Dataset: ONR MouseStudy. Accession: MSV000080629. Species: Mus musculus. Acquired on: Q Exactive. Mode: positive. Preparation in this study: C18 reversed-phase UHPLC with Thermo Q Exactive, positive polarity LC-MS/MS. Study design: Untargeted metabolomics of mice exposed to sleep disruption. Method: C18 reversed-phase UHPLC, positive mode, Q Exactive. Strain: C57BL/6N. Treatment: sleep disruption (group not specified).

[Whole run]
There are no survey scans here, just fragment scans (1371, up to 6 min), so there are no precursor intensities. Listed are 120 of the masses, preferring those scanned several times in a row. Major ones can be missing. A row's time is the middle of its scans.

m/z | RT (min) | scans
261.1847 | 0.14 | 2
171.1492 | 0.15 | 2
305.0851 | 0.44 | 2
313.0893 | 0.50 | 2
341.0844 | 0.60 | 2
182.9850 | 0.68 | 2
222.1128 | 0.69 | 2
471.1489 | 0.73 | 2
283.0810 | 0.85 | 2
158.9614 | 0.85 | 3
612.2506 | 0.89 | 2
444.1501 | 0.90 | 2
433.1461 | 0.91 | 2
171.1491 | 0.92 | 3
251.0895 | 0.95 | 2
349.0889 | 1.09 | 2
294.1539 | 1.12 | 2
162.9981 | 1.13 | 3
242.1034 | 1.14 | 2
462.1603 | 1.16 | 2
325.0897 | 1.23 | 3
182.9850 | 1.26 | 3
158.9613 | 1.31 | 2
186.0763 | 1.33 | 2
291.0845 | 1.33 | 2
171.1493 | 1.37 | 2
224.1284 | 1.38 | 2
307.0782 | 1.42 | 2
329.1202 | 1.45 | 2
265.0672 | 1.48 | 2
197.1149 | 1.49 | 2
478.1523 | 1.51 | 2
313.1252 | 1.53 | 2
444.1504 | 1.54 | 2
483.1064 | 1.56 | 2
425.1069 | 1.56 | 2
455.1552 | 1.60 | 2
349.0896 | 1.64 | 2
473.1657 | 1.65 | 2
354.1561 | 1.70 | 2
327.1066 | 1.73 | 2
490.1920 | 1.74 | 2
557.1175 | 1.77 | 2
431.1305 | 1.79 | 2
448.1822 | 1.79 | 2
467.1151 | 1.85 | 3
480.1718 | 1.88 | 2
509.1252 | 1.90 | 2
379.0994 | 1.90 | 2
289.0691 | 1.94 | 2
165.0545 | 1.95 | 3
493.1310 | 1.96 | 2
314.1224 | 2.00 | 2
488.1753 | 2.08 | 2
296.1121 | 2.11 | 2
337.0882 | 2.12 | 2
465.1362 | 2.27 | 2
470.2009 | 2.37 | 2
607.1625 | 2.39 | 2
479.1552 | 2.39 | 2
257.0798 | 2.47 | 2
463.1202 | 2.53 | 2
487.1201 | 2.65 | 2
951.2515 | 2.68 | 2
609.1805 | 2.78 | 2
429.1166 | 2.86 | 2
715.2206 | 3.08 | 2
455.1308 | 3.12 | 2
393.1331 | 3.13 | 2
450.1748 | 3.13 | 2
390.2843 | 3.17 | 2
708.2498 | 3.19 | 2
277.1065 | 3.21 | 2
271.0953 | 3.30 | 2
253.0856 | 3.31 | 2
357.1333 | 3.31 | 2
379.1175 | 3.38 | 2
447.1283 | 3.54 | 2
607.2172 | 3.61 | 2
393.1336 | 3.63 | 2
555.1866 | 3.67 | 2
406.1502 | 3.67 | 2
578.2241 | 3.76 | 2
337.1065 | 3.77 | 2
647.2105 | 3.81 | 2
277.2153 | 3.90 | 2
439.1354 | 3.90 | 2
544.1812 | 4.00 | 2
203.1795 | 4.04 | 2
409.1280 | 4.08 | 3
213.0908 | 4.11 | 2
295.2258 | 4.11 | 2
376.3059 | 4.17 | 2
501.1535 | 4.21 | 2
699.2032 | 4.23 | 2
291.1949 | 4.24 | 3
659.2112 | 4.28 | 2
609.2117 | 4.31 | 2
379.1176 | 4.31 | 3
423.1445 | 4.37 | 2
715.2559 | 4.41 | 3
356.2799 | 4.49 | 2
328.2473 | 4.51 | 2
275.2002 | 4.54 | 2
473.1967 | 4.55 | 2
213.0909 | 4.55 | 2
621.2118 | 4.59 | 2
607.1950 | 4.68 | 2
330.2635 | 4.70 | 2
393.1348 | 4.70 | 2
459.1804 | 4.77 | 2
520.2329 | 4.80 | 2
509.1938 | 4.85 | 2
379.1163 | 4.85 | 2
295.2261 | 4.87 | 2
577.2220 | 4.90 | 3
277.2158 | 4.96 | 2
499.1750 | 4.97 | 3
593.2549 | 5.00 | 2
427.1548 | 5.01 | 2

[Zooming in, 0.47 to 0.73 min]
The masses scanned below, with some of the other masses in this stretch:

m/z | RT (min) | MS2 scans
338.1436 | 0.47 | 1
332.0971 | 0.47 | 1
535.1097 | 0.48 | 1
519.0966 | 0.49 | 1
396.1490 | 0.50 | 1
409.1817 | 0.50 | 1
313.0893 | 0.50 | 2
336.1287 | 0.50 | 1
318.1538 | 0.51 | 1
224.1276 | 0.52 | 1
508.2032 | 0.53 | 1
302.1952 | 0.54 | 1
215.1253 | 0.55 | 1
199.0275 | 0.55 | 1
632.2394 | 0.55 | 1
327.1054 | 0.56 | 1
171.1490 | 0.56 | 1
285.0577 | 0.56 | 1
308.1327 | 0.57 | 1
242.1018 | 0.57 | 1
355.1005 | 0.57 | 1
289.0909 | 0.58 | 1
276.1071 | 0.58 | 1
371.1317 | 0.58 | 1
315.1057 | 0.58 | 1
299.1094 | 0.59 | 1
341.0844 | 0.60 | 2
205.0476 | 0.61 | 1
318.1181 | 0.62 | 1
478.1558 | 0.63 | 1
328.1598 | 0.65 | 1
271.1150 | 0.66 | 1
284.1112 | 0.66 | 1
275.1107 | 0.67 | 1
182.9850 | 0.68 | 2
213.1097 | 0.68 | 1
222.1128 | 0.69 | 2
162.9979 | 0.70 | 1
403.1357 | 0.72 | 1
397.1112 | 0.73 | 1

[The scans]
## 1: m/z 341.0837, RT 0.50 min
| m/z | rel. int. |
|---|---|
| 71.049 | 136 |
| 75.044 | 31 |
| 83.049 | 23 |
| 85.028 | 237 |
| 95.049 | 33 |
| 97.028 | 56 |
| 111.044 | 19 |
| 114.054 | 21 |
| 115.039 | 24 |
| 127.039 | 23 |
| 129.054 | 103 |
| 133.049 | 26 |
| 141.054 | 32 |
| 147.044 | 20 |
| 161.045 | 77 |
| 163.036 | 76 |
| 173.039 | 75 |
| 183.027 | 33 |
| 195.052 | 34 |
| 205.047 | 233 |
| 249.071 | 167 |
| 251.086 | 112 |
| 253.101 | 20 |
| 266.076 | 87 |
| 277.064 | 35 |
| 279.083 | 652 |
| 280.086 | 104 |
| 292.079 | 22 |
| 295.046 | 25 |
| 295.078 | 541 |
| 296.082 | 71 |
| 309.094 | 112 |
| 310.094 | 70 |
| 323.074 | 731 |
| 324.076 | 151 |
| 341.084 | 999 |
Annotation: Best ion formula, uncertain: C13H18NaO9+. A better scan would help confirm this. Estimated probability 0.70.
Peaks: m/z 71.049 C4H7O+; m/z 75.044 C3H7O2+; m/z 85.028 C4H5O2+; m/z 95.049 C6H7O+; m/z 97.028 C5H5O2+; m/z 129.054 C6H9O3+; m/z 141.054 C7H9O3+; m/z 161.045 C6H9O5+; m/z 163.036 C7H8NaO3+; m/z 183.027 C6H8NaO5+; m/z 205.047 C9H10NaO4+; m/z 266.076 C11H15NaO6+•; m/z 279.083 C12H16NaO6+; m/z 295.078 C12H16NaO7+; m/z 323.074 C13H16NaO8+; m/z 341.084 C13H18NaO9+ precursor

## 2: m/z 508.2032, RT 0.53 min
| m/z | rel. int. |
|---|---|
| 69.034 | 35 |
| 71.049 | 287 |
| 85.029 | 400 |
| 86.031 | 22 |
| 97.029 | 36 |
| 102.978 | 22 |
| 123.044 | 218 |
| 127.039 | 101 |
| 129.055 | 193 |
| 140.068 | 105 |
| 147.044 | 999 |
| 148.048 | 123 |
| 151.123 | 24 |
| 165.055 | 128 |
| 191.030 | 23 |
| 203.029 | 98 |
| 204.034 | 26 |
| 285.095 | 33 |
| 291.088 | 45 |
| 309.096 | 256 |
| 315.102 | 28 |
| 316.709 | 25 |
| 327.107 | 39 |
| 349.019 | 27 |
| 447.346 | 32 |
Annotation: Best ion formula, uncertain: C21H34NO13+. Estimated probability 0.61.
Peaks: m/z 71.049 C4H7O+; m/z 85.029 C4H5O2+; m/z 123.044 C7H7O2+; m/z 127.039 C6H7O3+; m/z 129.055 C6H9O3+; m/z 165.055 C9H9O3+

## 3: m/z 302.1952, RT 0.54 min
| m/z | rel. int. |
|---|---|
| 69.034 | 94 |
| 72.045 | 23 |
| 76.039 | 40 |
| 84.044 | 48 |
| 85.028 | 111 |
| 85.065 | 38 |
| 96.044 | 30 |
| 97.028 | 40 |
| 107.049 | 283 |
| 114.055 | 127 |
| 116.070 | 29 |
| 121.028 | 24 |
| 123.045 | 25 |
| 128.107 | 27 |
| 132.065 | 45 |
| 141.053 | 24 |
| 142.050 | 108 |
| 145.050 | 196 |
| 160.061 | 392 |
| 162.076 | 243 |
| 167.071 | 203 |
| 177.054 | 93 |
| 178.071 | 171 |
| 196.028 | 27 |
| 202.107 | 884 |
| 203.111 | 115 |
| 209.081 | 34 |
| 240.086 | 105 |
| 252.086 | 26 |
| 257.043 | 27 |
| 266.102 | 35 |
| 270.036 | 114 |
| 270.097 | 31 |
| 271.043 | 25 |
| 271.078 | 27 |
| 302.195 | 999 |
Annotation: Best ion formula, uncertain: C15H28NO5+. A better scan would help confirm this. Estimated probability 0.75.
Ranked candidates for C15H27NO5 [M+H]+: CC1(C)CC(OC(=O)CCC(=O)O)CC(C)(C)N1CCO: 44%; none of these: 56%
Peaks: m/z 69.034 C4H5O+; m/z 76.039 C2H6NO2+; m/z 84.044 C4H6NO+; m/z 85.028 C4H5O2+; m/z 85.065 C5H9O+; m/z 97.028 C5H5O2+; m/z 107.049 C7H7O+; m/z 114.055 C5H8NO2+; m/z 132.065 C5H10NO3+; m/z 142.050 C6H8NO3+; m/z 145.050 C6H9O4+; m/z 160.061 C6H10NO4+; m/z 162.076 C6H12NO4+; m/z 178.071 C6H12NO5+; m/z 202.107 C9H16NO4+; m/z 302.195 C15H28NO5+ precursor

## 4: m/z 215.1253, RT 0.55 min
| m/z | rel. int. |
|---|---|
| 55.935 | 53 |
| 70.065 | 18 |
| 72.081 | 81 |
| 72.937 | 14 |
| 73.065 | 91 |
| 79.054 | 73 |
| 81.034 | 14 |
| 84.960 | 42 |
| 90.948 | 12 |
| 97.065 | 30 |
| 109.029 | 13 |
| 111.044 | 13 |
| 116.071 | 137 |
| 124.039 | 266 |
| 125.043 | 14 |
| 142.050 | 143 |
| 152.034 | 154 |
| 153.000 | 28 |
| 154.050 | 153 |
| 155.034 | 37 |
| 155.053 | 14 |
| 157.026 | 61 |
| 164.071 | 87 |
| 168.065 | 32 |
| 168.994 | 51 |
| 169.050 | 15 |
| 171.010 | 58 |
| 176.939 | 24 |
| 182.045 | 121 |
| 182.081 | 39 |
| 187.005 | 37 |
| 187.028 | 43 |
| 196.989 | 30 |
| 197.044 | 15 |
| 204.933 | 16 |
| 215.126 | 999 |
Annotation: Small ions: 142.050 C6H8NO3+, 72.081 C4H10N+, 70.065 C4H8N+.

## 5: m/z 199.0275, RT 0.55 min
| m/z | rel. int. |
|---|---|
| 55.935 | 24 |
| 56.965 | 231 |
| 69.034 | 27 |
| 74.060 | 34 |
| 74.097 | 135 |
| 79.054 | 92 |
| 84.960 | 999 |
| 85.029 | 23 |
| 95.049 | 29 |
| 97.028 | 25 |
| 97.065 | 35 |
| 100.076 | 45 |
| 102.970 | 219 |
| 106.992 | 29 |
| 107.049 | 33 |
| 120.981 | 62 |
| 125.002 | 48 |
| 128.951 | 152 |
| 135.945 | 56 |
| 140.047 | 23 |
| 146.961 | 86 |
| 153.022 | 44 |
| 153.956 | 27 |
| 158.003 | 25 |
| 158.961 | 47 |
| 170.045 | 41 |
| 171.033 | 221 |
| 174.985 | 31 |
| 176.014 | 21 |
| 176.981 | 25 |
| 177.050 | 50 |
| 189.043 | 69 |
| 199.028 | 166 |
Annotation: Neutral losses: CO to 171.033. Small ions: 79.054 C6H7+.

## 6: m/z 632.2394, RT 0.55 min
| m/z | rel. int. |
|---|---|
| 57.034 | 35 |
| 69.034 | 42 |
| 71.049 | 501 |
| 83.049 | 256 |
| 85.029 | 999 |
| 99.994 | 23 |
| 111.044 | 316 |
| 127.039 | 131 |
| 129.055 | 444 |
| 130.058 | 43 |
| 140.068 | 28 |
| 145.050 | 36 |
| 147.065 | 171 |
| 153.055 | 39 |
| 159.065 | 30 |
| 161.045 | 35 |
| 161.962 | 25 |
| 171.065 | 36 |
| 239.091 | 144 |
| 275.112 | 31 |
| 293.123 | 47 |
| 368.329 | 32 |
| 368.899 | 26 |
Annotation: Best ion formula, uncertain: C24H42NO18+. Estimated probability 0.79. Class: Organooxygen compounds.
Peaks: m/z 69.034 C4H5O+; m/z 71.049 C4H7O+; m/z 83.049 C5H7O+; m/z 85.029 C4H5O2+; m/z 111.044 C6H7O2+; m/z 127.039 C6H7O3+; m/z 129.055 C6H9O3+; m/z 147.065 C6H11O4+; m/z 239.091 C12H15O5+; m/z 293.123 C12H21O8+

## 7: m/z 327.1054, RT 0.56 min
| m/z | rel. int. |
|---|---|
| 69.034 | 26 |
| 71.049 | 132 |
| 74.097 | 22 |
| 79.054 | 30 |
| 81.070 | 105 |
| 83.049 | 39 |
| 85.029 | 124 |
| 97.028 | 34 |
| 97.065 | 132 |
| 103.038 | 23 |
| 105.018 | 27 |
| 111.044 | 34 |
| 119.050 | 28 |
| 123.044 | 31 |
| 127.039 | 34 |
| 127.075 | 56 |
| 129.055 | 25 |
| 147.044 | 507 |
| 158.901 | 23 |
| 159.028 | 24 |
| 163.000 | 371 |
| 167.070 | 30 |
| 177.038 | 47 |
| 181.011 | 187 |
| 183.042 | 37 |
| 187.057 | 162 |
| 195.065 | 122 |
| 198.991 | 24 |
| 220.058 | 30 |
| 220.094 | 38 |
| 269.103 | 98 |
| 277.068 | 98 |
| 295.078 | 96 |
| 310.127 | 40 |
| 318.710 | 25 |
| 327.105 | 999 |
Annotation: Neutral losses: CH4O to 295.078, C5H8O4 to 195.065. Small ions: 123.044 C7H7O2+, 105.018 C3H5O4+, 85.029 C4H5O2+, 81.070 C6H9+, 79.054 C6H7+, 69.034 C4H5O+. Tentative formulas, best first: C13H20NaO8+ 0.19.

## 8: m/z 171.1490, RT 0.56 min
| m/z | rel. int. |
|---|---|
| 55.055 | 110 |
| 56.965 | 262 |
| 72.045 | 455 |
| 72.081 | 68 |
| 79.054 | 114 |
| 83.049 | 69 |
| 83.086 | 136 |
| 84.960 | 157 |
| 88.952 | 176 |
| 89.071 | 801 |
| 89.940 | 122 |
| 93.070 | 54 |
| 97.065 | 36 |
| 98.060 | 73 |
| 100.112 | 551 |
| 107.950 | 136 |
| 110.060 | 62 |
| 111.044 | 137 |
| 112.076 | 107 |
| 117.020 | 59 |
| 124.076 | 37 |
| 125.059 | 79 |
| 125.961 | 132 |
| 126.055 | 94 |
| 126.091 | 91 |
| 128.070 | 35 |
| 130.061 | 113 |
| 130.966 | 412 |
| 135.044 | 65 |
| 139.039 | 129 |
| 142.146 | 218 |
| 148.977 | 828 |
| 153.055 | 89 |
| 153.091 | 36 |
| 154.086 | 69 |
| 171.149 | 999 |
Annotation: C9H19N2O+; most likely C9H18N2O as [M+H]+. No structure assigned.

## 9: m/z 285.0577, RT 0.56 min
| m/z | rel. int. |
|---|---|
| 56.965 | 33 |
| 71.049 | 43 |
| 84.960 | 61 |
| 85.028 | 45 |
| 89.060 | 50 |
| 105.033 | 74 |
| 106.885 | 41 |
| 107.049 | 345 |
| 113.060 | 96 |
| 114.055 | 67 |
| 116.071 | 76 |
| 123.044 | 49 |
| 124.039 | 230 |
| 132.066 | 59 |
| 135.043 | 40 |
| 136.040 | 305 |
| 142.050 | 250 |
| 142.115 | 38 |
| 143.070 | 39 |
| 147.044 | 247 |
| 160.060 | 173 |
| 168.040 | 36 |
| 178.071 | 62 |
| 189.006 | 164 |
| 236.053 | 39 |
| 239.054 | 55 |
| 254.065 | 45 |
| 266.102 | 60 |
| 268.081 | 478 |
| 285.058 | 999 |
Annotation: Neutral losses: CH2O2 to 239.054. Small ions: 142.050 C6H8NO3+, 132.066 C5H10NO3+, 114.055 C5H8NO2+, 89.060 C4H9O2+, 85.028 C4H5O2+.

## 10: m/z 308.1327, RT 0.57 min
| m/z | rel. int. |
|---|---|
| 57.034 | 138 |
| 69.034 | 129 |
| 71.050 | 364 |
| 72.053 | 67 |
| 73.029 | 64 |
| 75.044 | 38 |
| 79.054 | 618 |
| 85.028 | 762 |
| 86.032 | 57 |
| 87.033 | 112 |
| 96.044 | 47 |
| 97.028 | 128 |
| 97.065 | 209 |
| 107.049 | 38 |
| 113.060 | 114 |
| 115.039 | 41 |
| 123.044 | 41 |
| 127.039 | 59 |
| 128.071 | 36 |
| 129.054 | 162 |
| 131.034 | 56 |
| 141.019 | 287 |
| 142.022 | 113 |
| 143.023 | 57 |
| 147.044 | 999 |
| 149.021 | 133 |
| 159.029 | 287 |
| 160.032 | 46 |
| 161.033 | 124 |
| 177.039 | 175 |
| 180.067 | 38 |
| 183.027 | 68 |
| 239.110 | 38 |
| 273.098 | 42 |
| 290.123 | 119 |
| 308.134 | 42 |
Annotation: Best ion formula, uncertain: C12H22NO8+. Estimated probability 0.73.
Peaks: m/z 57.034 C3H5O+; m/z 69.034 C4H5O+; m/z 71.050 C4H7O+; m/z 73.029 C3H5O2+; m/z 79.054 C6H7+; m/z 85.028 C4H5O2+; m/z 96.044 C5H6NO+; m/z 97.028 C5H5O2+; m/z 97.065 C6H9O+; m/z 113.060 C6H9O2+; m/z 115.039 C5H7O3+; m/z 123.044 C7H7O2+; m/z 127.039 C6H7O3+; m/z 129.054 C6H9O3+; m/z 131.034 C5H7O4+; m/z 141.019 C6H5O4+; m/z 159.029 C6H7O5+; m/z 177.039 C6H9O6+; m/z 273.098 C12H17O7+; m/z 290.123 C12H20NO7+; m/z 308.134 C12H22NO8+ precursor

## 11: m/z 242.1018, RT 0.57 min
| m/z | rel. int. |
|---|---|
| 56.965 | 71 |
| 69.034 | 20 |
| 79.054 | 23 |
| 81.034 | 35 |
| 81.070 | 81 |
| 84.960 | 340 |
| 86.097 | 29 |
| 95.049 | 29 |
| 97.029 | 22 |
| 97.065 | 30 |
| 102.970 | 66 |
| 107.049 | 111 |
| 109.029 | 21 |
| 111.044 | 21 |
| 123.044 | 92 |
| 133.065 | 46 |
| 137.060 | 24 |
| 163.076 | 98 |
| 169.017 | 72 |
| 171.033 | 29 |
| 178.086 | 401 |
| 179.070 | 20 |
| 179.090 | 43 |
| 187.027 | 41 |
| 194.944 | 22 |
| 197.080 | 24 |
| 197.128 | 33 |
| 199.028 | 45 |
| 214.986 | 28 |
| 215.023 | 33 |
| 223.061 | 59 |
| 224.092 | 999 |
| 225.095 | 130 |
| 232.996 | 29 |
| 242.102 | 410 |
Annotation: C11H16NO5+; most likely C11H15NO5 as [M+H]+. No structure assigned. Estimated probability 0.80.
Peaks: m/z 81.070 C6H9+; m/z 107.049 C7H7O+; m/z 123.044 C7H7O2+; m/z 133.065 C9H9O+; m/z 163.076 C10H11O2+; m/z 178.086 C10H12NO2+; m/z 224.092 C11H14NO4+; m/z 242.102 C11H16NO5+ precursor

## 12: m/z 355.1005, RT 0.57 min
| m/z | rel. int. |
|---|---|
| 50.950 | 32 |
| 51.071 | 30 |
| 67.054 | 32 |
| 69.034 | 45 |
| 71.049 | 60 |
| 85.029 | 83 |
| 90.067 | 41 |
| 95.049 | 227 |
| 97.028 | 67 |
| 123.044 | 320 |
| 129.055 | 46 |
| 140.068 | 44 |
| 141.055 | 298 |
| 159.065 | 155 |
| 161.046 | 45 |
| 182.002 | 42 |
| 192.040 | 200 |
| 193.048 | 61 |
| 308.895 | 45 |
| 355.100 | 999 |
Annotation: Best ion formula, uncertain: C16H19O9+. A better scan would help confirm this. Estimated probability 0.80.
Ranked candidates for C16H18O9 [M+H]+: Cc1cc(=O)c2ccc(O)c(OC3OC(CO)C(O)C(O)C3O)c2o1: 6%; C=Cc1oc2c(O)c(OC3OC(CO)C(O)C(O)C3O)ccc2c1O: 4%; CC=C1Oc2c(ccc(OC3OC(CO)C(O)C(O)C3O)c2O)C1=O: 3%; none of these: 87%
Peaks: m/z 67.054 C5H7+; m/z 69.034 C4H5O+; m/z 71.049 C4H7O+; m/z 85.029 C4H5O2+; m/z 95.049 C6H7O+; m/z 97.028 C5H5O2+; m/z 123.044 C7H7O2+; m/z 129.055 C6H9O3+; m/z 141.055 C7H9O3+; m/z 159.065 C7H11O4+; m/z 355.100 C16H19O9+ precursor

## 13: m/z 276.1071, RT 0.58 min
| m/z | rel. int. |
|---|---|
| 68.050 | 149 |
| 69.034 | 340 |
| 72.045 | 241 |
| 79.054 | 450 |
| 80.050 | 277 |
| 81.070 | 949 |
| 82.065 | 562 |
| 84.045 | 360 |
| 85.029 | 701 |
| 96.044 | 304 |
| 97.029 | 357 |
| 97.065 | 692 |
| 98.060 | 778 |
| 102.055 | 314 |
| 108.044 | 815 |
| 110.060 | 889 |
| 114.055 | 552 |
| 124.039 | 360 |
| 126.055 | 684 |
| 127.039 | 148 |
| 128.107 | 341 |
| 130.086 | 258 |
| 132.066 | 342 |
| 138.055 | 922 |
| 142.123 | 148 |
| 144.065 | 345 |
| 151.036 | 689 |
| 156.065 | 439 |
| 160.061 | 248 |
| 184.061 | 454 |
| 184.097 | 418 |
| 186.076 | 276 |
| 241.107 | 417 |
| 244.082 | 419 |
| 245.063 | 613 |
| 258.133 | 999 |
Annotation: Best ion formula, uncertain: C11H18NO7+. Estimated probability 0.86.
Ranked candidates: N-Acetylmuramic acid, CC(=O)NC(C=O)C(OC(C)C(=O)O)C(O)C(O)CO as [M+H-H2O]+: 33%; CC(=O)NC1C(O)OCC(OC(C)=O)C1OC(C)=O as [M+H]+: 4%; none of these: 63%
Peaks: m/z 68.050 C4H6N+; m/z 69.034 C4H5O+; m/z 72.045 C3H6NO+; m/z 79.054 C6H7+; m/z 80.050 C5H6N+; m/z 81.070 C6H9+; m/z 82.065 C5H8N+; m/z 84.045 C4H6NO+; m/z 85.029 C4H5O2+; m/z 96.044 C5H6NO+; m/z 97.029 C5H5O2+; m/z 97.065 C6H9O+; m/z 98.060 C5H8NO+; m/z 102.055 C4H8NO2+; m/z 108.044 C6H6NO+; m/z 110.060 C6H8NO+; m/z 114.055 C5H8NO2+; m/z 124.039 C6H6NO2+; m/z 126.055 C6H8NO2+; m/z 127.039 C6H7O3+; m/z 128.107 C7H14NO+; m/z 130.086 C6H12NO2+; m/z 132.066 C5H10NO3+; m/z 138.055 C7H8NO2+; m/z 142.123 C8H16NO+; m/z 144.065 C6H10NO3+; m/z 156.065 C7H10NO3+; m/z 160.061 C6H10NO4+; m/z 184.061 C8H10NO4+; m/z 184.097 C9H14NO3+; m/z 186.076 C8H12NO4+; m/z 244.082 C10H14NO6+

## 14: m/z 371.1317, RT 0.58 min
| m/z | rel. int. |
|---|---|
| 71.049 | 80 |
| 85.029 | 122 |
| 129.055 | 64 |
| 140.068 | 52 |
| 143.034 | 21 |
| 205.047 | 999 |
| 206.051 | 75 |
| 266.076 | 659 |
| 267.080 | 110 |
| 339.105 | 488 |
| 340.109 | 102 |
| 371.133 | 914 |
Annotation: Neutral losses: CH4O to 339.105. Small ions: 85.029 C4H5O2+.

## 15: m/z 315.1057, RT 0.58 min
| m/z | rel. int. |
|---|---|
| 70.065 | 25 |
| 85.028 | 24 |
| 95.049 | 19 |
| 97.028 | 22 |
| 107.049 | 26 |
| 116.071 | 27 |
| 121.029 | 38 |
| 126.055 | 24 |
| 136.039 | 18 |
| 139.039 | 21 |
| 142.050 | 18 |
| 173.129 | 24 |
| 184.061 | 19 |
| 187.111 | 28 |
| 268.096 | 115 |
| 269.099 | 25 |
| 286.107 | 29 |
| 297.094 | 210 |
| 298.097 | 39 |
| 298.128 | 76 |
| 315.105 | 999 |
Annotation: Small ions: 142.050 C6H8NO3+, 116.071 C5H10NO2+, 85.028 C4H5O2+, 70.065 C4H8N+.

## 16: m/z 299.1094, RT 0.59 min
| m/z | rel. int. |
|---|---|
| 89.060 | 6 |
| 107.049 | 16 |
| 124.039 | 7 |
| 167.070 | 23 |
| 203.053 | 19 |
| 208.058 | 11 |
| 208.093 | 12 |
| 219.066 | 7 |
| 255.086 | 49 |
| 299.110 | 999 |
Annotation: Best ion formula, uncertain: C12H20NaO7+. Another ion of the same compound would help confirm this. Estimated probability 0.83.
Peaks: m/z 89.060 C4H9O2+; m/z 107.049 C7H7O+; m/z 167.070 C9H11O3+; m/z 203.053 C6H12NaO6+; m/z 299.110 C12H20NaO7+ precursor

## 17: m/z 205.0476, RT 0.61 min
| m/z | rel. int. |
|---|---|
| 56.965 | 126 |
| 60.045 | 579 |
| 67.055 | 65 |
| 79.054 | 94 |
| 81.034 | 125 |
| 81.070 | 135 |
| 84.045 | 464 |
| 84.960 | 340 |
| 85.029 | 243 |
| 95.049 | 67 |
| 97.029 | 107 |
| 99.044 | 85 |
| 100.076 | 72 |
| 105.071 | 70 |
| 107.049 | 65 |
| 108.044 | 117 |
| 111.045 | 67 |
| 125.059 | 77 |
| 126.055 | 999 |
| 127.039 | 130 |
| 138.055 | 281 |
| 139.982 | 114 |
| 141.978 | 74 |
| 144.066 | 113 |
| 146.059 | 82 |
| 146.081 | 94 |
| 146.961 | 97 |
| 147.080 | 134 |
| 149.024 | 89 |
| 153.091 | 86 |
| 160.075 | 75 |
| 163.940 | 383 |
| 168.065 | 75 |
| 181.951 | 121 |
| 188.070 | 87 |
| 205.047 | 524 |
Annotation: Best ion formula, uncertain: C9H10NaO4+. Another ion of the same compound would help confirm this. Much of the strong signal is not assigned to this ion.

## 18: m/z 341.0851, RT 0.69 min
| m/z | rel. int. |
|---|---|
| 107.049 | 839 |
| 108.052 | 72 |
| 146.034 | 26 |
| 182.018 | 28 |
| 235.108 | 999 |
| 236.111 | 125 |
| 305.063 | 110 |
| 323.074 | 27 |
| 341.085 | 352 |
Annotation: Best ion formula, uncertain: C13H18NaO9+. A better scan would help confirm this.

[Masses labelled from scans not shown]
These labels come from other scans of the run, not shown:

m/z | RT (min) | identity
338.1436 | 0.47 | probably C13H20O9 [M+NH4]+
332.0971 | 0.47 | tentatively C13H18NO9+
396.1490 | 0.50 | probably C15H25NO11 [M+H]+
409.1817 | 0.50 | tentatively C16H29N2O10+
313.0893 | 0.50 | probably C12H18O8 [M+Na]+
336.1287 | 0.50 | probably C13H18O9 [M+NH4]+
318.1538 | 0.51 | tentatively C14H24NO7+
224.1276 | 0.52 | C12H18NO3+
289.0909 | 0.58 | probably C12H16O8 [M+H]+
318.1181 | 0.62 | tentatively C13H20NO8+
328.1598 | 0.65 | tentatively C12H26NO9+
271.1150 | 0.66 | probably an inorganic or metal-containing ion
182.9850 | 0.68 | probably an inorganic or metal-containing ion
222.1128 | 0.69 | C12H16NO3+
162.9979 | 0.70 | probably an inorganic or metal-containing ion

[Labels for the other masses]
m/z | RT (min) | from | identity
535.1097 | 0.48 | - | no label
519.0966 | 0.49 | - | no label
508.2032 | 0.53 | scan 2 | tentatively C21H34NO13+
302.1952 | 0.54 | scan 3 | tentatively C15H28NO5+
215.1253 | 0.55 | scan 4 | no label
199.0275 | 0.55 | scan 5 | no label
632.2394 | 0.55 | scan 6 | tentatively C24H42NO18+
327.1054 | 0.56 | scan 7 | no label
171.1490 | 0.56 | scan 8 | probably C9H18N2O [M+H]+
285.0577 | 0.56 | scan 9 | no label
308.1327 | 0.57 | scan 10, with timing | probably [M+NH4]+ of the molecule that gives 313.0893 (C12H18O8)
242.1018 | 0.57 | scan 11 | probably C11H15NO5 [M+H]+
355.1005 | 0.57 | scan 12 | tentatively C16H19O9+
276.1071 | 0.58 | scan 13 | tentatively C11H18NO7+
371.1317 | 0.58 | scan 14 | no label
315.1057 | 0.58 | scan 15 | no label
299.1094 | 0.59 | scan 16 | tentatively C12H20NaO7+
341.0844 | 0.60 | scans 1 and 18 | tentatively C13H18NaO9+
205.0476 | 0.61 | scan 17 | tentatively C9H10NaO4+ (the spectrum may be mixed)
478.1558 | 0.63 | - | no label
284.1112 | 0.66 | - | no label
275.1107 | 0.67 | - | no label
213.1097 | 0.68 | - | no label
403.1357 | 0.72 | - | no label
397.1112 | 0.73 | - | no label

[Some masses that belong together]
- At 0.50 min, 2 masses probably come from one molecule, C12H18O8: 313.0893 [M+Na]+ and 308.1327 [M+NH4]+.